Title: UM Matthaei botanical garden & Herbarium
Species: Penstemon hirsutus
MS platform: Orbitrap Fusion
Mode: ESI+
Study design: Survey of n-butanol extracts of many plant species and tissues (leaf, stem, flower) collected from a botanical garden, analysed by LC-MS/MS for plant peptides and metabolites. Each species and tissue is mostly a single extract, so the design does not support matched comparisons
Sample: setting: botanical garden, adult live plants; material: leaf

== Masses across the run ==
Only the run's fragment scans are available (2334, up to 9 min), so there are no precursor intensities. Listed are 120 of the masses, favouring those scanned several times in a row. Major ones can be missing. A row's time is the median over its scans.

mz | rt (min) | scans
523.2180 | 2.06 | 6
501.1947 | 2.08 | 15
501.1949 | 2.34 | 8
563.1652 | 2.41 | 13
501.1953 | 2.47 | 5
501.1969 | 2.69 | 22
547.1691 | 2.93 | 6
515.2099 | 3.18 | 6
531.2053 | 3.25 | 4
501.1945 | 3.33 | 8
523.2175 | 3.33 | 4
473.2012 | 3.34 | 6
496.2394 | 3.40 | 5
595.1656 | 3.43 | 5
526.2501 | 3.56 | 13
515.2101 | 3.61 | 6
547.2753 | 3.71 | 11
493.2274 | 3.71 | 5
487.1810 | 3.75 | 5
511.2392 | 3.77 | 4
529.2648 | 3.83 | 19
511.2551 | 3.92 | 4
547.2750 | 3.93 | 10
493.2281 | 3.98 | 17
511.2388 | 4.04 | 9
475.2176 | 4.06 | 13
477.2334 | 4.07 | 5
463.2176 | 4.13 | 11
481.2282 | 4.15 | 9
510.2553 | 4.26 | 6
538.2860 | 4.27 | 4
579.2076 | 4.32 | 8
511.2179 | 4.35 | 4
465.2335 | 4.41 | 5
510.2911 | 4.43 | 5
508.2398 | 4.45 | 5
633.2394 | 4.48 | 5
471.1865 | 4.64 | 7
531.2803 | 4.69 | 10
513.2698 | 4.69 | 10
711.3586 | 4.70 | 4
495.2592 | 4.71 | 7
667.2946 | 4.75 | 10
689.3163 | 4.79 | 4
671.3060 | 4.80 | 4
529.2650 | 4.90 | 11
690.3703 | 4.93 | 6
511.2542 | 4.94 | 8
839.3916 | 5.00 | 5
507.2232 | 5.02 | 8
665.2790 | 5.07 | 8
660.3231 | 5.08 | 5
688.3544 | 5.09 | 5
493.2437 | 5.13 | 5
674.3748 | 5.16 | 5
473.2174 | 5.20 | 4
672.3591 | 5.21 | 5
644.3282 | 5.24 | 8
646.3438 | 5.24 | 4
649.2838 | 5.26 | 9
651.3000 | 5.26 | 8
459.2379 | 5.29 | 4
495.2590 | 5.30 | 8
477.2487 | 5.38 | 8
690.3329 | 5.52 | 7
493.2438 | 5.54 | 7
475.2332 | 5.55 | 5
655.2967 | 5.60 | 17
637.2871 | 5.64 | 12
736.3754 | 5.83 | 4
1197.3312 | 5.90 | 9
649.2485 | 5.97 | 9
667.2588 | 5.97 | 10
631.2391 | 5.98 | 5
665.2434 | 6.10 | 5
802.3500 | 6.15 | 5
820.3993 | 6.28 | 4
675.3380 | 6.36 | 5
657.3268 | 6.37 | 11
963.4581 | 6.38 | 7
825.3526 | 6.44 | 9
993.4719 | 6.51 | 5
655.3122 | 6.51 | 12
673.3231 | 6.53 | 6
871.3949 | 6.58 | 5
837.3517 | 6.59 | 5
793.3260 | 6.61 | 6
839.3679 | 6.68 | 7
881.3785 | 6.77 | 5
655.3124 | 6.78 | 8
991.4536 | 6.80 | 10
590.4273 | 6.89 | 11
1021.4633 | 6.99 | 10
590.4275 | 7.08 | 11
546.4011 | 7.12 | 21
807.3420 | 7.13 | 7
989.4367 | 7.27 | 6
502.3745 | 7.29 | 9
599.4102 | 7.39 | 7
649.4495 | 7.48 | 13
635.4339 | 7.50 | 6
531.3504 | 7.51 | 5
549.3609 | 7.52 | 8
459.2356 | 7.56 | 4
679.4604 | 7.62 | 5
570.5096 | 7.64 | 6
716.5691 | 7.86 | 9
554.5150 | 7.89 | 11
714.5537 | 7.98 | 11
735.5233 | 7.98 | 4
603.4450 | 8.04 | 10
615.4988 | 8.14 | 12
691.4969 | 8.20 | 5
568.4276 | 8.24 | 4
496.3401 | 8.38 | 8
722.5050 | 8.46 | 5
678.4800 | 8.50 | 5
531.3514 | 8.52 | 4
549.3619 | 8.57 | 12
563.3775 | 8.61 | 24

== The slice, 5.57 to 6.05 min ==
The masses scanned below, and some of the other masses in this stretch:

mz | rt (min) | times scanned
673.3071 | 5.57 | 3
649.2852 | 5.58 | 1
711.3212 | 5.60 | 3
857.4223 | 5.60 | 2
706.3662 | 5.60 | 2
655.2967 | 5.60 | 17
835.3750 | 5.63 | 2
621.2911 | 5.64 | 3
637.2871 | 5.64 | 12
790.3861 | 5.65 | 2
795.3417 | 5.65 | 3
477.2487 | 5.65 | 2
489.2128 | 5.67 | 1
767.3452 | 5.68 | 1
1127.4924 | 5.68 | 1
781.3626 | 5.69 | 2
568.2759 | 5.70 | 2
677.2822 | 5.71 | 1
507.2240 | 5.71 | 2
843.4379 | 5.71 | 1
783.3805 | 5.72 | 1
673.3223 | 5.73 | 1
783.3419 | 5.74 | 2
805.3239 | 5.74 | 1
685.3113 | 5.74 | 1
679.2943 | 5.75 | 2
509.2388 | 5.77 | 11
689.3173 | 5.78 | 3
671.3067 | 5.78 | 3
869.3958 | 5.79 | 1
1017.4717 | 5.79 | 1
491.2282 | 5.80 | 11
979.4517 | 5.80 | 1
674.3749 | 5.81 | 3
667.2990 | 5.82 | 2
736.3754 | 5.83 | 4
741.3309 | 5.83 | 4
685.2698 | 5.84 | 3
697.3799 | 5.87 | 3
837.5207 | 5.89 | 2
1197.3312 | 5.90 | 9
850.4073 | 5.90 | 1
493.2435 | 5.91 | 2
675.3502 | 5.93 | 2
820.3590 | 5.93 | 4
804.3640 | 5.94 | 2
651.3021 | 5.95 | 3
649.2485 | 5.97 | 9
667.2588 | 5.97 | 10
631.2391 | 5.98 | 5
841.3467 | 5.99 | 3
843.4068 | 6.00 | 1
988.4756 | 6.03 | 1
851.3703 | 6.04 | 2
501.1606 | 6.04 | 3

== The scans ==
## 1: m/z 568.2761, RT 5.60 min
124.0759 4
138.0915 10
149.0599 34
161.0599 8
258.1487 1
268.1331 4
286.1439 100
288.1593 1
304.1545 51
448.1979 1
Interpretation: Candidate ion formulas, none certain: C28H42NO11+, score 0.77. Top candidate: [M+NH4]+ of C28H38O11. If C28H42NO11+: assigned ions: 304.1545 C17H22NO4+, 286.1439 C17H20NO3+, 161.0599 C10H9O2+, 149.0599 C9H9O2+. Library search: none.

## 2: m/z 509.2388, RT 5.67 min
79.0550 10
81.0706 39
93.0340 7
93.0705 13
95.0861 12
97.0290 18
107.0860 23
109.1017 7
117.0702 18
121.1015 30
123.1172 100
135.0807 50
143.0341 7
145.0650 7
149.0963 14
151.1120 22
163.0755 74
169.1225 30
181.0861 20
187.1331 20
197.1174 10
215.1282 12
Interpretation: Ion C26H37O10+, likely [M+H]+ of C26H36O10; structure open. (p = 0.86).
Assigned peaks: 79.0550 = C6H7+ | 81.0706 = C6H9+ | 93.0340 = C6H5O+ | 93.0705 = C7H9+ | 95.0861 = C7H11+ | 97.0290 = C5H5O2+ | 107.0860 = C8H11+ | 109.1017 = C8H13+ | 117.0702 = C9H9+ | 123.1172 = C9H15+ | 143.0341 = C6H7O4+ | 145.0650 = C10H9O+ | 151.1120 = C10H15O+ | 169.1225 = C10H17O2+ | 181.0861 = C10H13O3+ | 187.1331 = C10H19O3+ | 197.1174 = C11H17O3+ | 215.1282 = C11H19O4+

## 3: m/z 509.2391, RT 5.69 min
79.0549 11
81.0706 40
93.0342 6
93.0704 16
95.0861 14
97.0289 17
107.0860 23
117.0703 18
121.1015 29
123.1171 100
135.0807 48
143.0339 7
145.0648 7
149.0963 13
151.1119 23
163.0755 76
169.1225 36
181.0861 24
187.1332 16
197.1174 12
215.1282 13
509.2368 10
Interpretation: Ion C26H37O10+, likely [M+H]+ of C26H36O10; structure open. (p = 0.86).
Assigned peaks: 79.0549 = C6H7+ | 81.0706 = C6H9+ | 93.0342 = C6H5O+ | 93.0704 = C7H9+ | 95.0861 = C7H11+ | 97.0289 = C5H5O2+ | 107.0860 = C8H11+ | 117.0703 = C9H9+ | 123.1171 = C9H15+ | 143.0339 = C6H7O4+ | 145.0648 = C10H9O+ | 151.1119 = C10H15O+ | 169.1225 = C10H17O2+ | 181.0861 = C10H13O3+ | 187.1332 = C10H19O3+ | 197.1174 = C11H17O3+ | 215.1282 = C11H19O4+ | 509.2368 = C26H37O10+ precursor

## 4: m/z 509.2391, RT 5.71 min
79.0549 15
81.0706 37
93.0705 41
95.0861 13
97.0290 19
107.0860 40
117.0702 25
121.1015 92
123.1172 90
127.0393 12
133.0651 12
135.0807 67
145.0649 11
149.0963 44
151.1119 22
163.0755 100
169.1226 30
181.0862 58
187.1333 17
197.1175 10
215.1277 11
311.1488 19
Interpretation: Ion C26H37O10+, likely [M+H]+ of C26H36O10; structure open. (p = 0.86).
Assigned peaks: 79.0549 = C6H7+ | 81.0706 = C6H9+ | 93.0705 = C7H9+ | 95.0861 = C7H11+ | 97.0290 = C5H5O2+ | 107.0860 = C8H11+ | 117.0702 = C9H9+ | 123.1172 = C9H15+ | 127.0393 = C6H7O3+ | 133.0651 = C9H9O+ | 145.0649 = C10H9O+ | 151.1119 = C10H15O+ | 169.1226 = C10H17O2+ | 181.0862 = C10H13O3+ | 187.1333 = C10H19O3+ | 197.1175 = C11H17O3+ | 215.1277 = C11H19O4+ | 311.1488 = C16H23O6+

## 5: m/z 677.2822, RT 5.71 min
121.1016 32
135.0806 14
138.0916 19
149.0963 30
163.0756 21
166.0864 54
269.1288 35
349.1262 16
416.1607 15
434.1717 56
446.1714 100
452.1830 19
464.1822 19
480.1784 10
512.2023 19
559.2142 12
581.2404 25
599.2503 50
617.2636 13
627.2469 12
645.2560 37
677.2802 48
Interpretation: Ion formula probably C35H41N4O10+. (p = 0.57).
Assigned peaks: 138.0916 = C8H12NO+ | 166.0864 = C9H12NO2+ | 269.1288 = C16H17N2O2+ | 349.1262 = C13H21N2O9+ | 416.1607 = C24H22N3O4+ | 434.1717 = C24H24N3O5+ | 446.1714 = C25H24N3O5+ | 452.1830 = C24H26N3O6+ | 464.1822 = C25H26N3O6+ | 512.2023 = C26H30N3O8+ | 559.2142 = C27H33N3O10+• | 599.2503 = C33H35N4O7+ (loss of C2H6O3) | 617.2636 = C33H37N4O8+ (loss of C2H4O2) | 627.2469 = C34H35N4O8+ | 645.2560 = C34H37N4O9+ (loss of CH4O) | 677.2802 = C35H41N4O10+ precursor

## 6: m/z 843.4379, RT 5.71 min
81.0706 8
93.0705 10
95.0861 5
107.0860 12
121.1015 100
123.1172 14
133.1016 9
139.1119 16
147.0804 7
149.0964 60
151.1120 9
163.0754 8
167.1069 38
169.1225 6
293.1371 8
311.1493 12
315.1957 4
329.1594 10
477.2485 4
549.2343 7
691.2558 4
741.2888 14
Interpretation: Ion formula probably C42H67O17+. (p = 0.66).
Assigned peaks: 81.0706 = C6H9+ | 93.0705 = C7H9+ | 95.0861 = C7H11+ | 107.0860 = C8H11+ | 123.1172 = C9H15+ | 133.1016 = C10H13+ | 139.1119 = C9H15O+ | 151.1120 = C10H15O+ | 169.1225 = C10H17O2+ | 311.1493 = C16H23O6+ | 329.1594 = C16H25O7+ | 549.2343 = C28H37O11+

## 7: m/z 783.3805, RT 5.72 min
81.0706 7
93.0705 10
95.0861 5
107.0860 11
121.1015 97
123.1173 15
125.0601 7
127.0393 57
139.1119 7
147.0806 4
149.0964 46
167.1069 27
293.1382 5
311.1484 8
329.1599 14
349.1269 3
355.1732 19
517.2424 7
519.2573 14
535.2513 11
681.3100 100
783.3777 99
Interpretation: Fragments with one fitting formula: 139.1119 C9H15O+, 127.0393 C6H7O3+, 125.0601 C7H9O2+, 123.1173 C9H15+, 107.0860 C8H11+, 95.0861 C7H11+, 93.0705 C7H9+, 81.0706 C6H9+. Formula: undetermined. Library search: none.

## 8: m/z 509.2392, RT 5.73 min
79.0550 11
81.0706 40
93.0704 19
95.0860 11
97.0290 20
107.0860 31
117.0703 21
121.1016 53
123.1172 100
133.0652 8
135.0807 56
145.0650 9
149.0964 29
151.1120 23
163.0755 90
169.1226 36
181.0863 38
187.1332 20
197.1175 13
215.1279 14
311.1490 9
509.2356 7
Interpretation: Ion C26H37O10+, likely [M+H]+ of C26H36O10; structure open. (p = 0.86).
Assigned peaks: 79.0550 = C6H7+ | 81.0706 = C6H9+ | 93.0704 = C7H9+ | 95.0860 = C7H11+ | 97.0290 = C5H5O2+ | 107.0860 = C8H11+ | 117.0703 = C9H9+ | 123.1172 = C9H15+ | 133.0652 = C9H9O+ | 145.0650 = C10H9O+ | 151.1120 = C10H15O+ | 169.1226 = C10H17O2+ | 181.0863 = C10H13O3+ | 187.1332 = C10H19O3+ | 197.1175 = C11H17O3+ | 215.1279 = C11H19O4+ | 311.1490 = C16H23O6+ | 509.2356 = C26H37O10+ precursor

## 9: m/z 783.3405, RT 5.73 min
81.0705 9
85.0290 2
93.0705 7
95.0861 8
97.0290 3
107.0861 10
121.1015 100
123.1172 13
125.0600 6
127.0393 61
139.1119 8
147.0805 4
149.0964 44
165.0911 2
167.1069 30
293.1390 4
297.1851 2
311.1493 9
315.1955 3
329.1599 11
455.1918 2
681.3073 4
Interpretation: Ion formula probably C38H55O17+. (p = 0.84).
Assigned peaks: 81.0705 = C6H9+ | 93.0705 = C7H9+ | 95.0861 = C7H11+ | 107.0861 = C8H11+ | 123.1172 = C9H15+ | 125.0600 = C7H9O2+ | 127.0393 = C6H7O3+ | 139.1119 = C9H15O+ | 293.1390 = C16H21O5+ | 311.1493 = C16H23O6+ | 329.1599 = C16H25O7+

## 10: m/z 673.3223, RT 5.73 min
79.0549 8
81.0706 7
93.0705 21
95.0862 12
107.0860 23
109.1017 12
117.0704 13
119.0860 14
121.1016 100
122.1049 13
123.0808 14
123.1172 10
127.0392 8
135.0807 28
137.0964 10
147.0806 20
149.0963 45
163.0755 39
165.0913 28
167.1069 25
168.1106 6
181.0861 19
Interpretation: Ion formula probably C36H49O12+. (p = 0.72).
Assigned peaks: 79.0549 = C6H7+ | 81.0706 = C6H9+ | 93.0705 = C7H9+ | 95.0862 = C7H11+ | 107.0860 = C8H11+ | 109.1017 = C8H13+ | 117.0704 = C9H9+ | 119.0860 = C9H11+ | 123.0808 = C8H11O+ | 123.1172 = C9H15+ | 127.0392 = C6H7O3+ | 137.0964 = C9H13O+ | 181.0861 = C10H13O3+

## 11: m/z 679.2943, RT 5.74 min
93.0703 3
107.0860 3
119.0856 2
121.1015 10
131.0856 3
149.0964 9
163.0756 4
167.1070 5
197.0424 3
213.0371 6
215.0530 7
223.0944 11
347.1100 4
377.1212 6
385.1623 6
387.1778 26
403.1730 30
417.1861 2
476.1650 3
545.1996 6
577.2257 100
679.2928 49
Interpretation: Ion C32H48NaO14+, likely [M+Na]+ of C32H48O14; structure open. (p = 0.99).
Assigned peaks: 213.0371 = C7H10NaO6+ | 215.0530 = C7H12NaO6+ | 223.0944 = C10H16NaO4+ | 377.1212 = C17H22NaO8+ | 385.1623 = C20H26NaO6+ | 387.1778 = C20H28NaO6+ | 403.1730 = C20H28NaO7+ | 545.1996 = C26H34NaO11+ | 679.2928 = C32H48NaO14+ precursor

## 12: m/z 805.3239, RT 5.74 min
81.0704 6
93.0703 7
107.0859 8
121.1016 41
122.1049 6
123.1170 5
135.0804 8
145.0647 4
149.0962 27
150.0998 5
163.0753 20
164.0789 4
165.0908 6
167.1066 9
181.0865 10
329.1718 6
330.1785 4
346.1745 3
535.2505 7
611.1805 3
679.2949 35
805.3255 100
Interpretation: Fragments with one fitting formula: 123.1170 C9H15+, 107.0859 C8H11+, 93.0703 C7H9+, 81.0704 C6H9+. Formula: undetermined. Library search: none.

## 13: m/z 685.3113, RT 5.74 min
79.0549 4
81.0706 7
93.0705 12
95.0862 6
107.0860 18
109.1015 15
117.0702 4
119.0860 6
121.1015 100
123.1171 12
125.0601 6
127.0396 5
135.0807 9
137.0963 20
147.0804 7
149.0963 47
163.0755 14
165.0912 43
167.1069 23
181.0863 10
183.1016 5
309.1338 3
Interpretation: Fragments with one fitting formula: 137.0963 C9H13O+, 125.0601 C7H9O2+, 123.1171 C9H15+, 119.0860 C9H11+, 109.1015 C8H13+, 107.0860 C8H11+, 95.0862 C7H11+, 93.0705 C7H9+, 81.0706 C6H9+. Candidate ion formulas, none certain: C26H53O20+, score 0.25. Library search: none.

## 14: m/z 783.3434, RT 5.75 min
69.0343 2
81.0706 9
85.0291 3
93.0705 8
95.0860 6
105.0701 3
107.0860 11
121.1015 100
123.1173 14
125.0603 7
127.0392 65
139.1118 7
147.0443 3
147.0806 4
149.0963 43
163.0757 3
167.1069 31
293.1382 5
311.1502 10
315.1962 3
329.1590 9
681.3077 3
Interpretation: Ion formula probably C38H55O17+. (p = 0.84).
Assigned peaks: 81.0706 = C6H9+ | 93.0705 = C7H9+ | 95.0860 = C7H11+ | 107.0860 = C8H11+ | 123.1173 = C9H15+ | 125.0603 = C7H9O2+ | 127.0392 = C6H7O3+ | 139.1118 = C9H15O+ | 293.1382 = C16H21O5+ | 311.1502 = C16H23O6+ | 329.1590 = C16H25O7+

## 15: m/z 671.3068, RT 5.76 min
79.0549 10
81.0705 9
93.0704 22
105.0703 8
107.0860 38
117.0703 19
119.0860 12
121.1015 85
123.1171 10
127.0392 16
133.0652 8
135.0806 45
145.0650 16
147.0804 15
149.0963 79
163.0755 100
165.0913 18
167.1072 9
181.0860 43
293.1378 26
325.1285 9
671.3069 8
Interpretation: Ion formula probably C36H47O12+. (p = 0.84).
Assigned peaks: 79.0549 = C6H7+ | 81.0705 = C6H9+ | 93.0704 = C7H9+ | 105.0703 = C8H9+ | 107.0860 = C8H11+ | 117.0703 = C9H9+ | 119.0860 = C9H11+ | 123.1171 = C9H15+ | 127.0392 = C6H7O3+ | 133.0652 = C9H9O+ | 145.0650 = C10H9O+ | 181.0860 = C10H13O3+ | 293.1378 = C16H21O5+ | 325.1285 = C16H21O7+ | 671.3069 = C36H47O12+ precursor

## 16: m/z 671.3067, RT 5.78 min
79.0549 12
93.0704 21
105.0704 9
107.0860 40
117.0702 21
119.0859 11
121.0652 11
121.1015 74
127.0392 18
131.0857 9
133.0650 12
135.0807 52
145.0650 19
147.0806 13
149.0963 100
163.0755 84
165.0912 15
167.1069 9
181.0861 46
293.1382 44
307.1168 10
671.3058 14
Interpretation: Ion formula probably C36H47O12+. (p = 0.84).
Assigned peaks: 79.0549 = C6H7+ | 93.0704 = C7H9+ | 105.0704 = C8H9+ | 107.0860 = C8H11+ | 117.0702 = C9H9+ | 119.0859 = C9H11+ | 121.0652 = C8H9O+ | 127.0392 = C6H7O3+ | 131.0857 = C10H11+ | 133.0650 = C9H9O+ | 145.0650 = C10H9O+ | 181.0861 = C10H13O3+ | 293.1382 = C16H21O5+ | 307.1168 = C16H19O6+ | 671.3058 = C36H47O12+ precursor

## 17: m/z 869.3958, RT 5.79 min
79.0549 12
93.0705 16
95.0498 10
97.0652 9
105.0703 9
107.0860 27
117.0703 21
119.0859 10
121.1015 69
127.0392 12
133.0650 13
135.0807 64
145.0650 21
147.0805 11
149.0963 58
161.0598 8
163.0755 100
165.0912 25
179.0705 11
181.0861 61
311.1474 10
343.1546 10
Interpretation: Ion formula probably C46H61O16+. (p = 0.56).
Assigned peaks: 79.0549 = C6H7+ | 93.0705 = C7H9+ | 95.0498 = C6H7O+ | 97.0652 = C6H9O+ | 105.0703 = C8H9+ | 107.0860 = C8H11+ | 117.0703 = C9H9+ | 119.0859 = C9H11+ | 127.0392 = C6H7O3+ | 133.0650 = C9H9O+ | 145.0650 = C10H9O+ | 161.0598 = C10H9O2+ | 179.0705 = C10H11O3+ | 181.0861 = C10H13O3+ | 343.1546 = C20H23O5+

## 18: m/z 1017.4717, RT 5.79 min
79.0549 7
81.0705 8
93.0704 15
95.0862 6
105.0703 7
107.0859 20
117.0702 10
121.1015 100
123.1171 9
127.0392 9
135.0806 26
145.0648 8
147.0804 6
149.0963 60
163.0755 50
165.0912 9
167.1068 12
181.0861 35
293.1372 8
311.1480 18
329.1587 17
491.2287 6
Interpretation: Fragments with one fitting formula: 127.0392 C6H7O3+, 123.1171 C9H15+, 117.0702 C9H9+, 107.0859 C8H11+, 105.0703 C8H9+, 95.0862 C7H11+, 93.0704 C7H9+, 81.0705 C6H9+, 79.0549 C6H7+. Formula: undetermined. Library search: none.

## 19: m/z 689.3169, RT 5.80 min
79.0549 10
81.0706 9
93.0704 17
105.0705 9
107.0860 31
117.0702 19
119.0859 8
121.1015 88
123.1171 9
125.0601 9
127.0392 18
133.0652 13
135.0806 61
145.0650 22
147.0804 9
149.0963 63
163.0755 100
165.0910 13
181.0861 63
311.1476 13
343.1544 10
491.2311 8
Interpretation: Composition C36H49O13+; not identified further. (p = 0.95).
Assigned peaks: 79.0549 = C6H7+ | 81.0706 = C6H9+ | 93.0704 = C7H9+ | 105.0705 = C8H9+ | 107.0860 = C8H11+ | 117.0702 = C9H9+ | 119.0859 = C9H11+ | 123.1171 = C9H15+ | 125.0601 = C7H9O2+ | 127.0392 = C6H7O3+ | 133.0652 = C9H9O+ | 145.0650 = C10H9O+ | 181.0861 = C10H13O3+ | 311.1476 = C16H23O6+ | 343.1544 = C20H23O5+

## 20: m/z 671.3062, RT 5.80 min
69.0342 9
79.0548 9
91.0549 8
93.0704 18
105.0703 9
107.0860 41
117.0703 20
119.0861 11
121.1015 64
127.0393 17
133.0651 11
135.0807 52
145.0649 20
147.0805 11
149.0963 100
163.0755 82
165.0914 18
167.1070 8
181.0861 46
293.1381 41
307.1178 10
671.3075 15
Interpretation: Ion formula probably C36H47O12+. (p = 0.84).
Assigned peaks: 69.0342 = C4H5O+ | 79.0548 = C6H7+ | 91.0549 = C7H7+ | 93.0704 = C7H9+ | 105.0703 = C8H9+ | 107.0860 = C8H11+ | 117.0703 = C9H9+ | 119.0861 = C9H11+ | 127.0393 = C6H7O3+ | 133.0651 = C9H9O+ | 145.0649 = C10H9O+ | 181.0861 = C10H13O3+ | 293.1381 = C16H21O5+ | 307.1178 = C16H19O6+ | 671.3075 = C36H47O12+ precursor

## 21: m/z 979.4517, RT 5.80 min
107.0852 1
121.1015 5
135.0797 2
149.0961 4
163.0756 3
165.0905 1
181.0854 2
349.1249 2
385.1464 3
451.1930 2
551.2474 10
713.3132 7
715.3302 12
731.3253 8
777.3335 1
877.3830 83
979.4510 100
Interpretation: Ion formula probably C47H72NaO20+. (p = 0.69).
Assigned peaks: 385.1464 = C16H26NaO9+ | 713.3132 = C36H50NaO13+ | 979.4510 = C47H72NaO20+ precursor

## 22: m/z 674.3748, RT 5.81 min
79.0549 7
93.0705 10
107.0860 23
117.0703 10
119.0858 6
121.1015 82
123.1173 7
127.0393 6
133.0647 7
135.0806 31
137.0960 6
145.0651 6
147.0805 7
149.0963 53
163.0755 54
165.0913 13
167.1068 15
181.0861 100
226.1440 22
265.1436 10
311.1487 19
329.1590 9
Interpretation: Composition C33H56NO13+; not identified further. (p = 0.99).
Assigned peaks: 79.0549 = C6H7+ | 93.0705 = C7H9+ | 107.0860 = C8H11+ | 117.0703 = C9H9+ | 119.0858 = C9H11+ | 123.1173 = C9H15+ | 127.0393 = C6H7O3+ | 133.0647 = C9H9O+ | 137.0960 = C9H13O+ | 145.0651 = C10H9O+ | 181.0861 = C10H13O3+ | 226.1440 = C12H20NO3+ | 265.1436 = C15H21O4+ | 311.1487 = C16H23O6+ | 329.1590 = C16H25O7+

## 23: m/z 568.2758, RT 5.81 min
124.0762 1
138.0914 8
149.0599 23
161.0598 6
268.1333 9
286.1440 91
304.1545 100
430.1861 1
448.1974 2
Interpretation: Candidate ion formulas, none certain: C28H42NO11+, score 0.84. Top candidate: [M+NH4]+ of C28H38O11. If C28H42NO11+: peaks explained: 304.1545 C17H22NO4+, 286.1440 C17H20NO3+, 268.1333 C17H18NO2+, 161.0598 C10H9O2+, 149.0599 C9H9O2+. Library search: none.

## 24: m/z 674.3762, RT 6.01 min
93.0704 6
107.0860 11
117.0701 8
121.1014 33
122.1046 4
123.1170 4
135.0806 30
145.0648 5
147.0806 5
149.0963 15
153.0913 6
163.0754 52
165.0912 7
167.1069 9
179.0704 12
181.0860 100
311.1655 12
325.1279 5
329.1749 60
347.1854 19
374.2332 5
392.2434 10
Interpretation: Composition C33H56NO13+; not identified further. (p = 0.99).
Assigned peaks: 93.0704 = C7H9+ | 107.0860 = C8H11+ | 117.0701 = C9H9+ | 145.0648 = C10H9O+ | 153.0913 = C9H13O2+ | 179.0704 = C10H11O3+ | 181.0860 = C10H13O3+ | 311.1655 = C20H23O3+ | 325.1279 = C16H21O7+ | 329.1749 = C20H25O4+ | 347.1854 = C20H27O5+ | 374.2332 = C22H32NO4+ | 392.2434 = C22H34NO5+

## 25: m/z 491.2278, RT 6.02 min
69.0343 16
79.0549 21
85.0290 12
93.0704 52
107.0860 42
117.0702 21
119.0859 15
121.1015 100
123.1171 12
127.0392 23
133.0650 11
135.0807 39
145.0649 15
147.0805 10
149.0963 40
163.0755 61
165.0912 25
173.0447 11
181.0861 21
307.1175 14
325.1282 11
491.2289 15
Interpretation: Composition C26H35O9+; not identified further. (p = 0.91).
Assigned peaks: 69.0343 = C4H5O+ | 79.0549 = C6H7+ | 85.0290 = C4H5O2+ | 93.0704 = C7H9+ | 107.0860 = C8H11+ | 117.0702 = C9H9+ | 119.0859 = C9H11+ | 123.1171 = C9H15+ | 127.0392 = C6H7O3+ | 133.0650 = C9H9O+ | 145.0649 = C10H9O+ | 173.0447 = C7H9O5+ | 181.0861 = C10H13O3+ | 307.1175 = C16H19O6+ | 325.1282 = C16H21O7+ | 491.2289 = C26H35O9+ precursor

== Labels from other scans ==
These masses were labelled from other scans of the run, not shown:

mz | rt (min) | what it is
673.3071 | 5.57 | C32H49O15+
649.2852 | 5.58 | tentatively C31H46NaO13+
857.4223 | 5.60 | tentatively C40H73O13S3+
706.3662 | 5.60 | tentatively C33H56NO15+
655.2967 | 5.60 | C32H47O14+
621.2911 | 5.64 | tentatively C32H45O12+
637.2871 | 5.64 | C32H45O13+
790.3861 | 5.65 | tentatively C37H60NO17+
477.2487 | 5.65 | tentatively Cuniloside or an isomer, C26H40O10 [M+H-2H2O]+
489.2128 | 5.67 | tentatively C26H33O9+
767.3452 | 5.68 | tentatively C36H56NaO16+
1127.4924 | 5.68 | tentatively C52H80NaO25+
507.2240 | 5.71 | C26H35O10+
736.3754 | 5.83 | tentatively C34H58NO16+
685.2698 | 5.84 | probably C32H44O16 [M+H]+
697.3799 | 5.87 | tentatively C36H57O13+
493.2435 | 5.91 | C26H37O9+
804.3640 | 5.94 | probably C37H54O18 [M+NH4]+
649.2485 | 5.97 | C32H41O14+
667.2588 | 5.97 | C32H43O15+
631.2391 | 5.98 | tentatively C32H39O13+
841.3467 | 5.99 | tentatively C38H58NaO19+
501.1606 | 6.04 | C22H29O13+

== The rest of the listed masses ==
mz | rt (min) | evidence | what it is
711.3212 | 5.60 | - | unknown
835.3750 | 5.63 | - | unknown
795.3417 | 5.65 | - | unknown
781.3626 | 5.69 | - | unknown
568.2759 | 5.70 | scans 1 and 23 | unknown
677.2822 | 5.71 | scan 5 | tentatively C35H41N4O10+
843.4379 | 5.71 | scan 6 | tentatively C42H67O17+
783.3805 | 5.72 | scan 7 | unknown
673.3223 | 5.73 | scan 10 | tentatively C36H49O12+
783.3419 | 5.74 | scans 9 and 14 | tentatively C38H55O17+
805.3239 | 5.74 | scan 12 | unknown
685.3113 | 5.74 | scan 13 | unknown
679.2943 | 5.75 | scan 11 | probably C32H48O14 [M+Na]+
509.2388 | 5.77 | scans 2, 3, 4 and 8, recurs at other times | probably C26H36O10 [M+H]+ (perhaps background, or a peak's tail)
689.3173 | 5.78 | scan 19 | C36H49O13+
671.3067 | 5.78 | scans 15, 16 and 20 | tentatively C36H47O12+
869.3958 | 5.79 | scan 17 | tentatively C46H61O16+
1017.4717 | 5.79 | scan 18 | unknown
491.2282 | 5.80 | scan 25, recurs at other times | C26H35O9+ (perhaps background, or a peak's tail)
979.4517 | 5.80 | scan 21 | tentatively C47H72NaO20+
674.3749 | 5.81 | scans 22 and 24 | C33H56NO13+
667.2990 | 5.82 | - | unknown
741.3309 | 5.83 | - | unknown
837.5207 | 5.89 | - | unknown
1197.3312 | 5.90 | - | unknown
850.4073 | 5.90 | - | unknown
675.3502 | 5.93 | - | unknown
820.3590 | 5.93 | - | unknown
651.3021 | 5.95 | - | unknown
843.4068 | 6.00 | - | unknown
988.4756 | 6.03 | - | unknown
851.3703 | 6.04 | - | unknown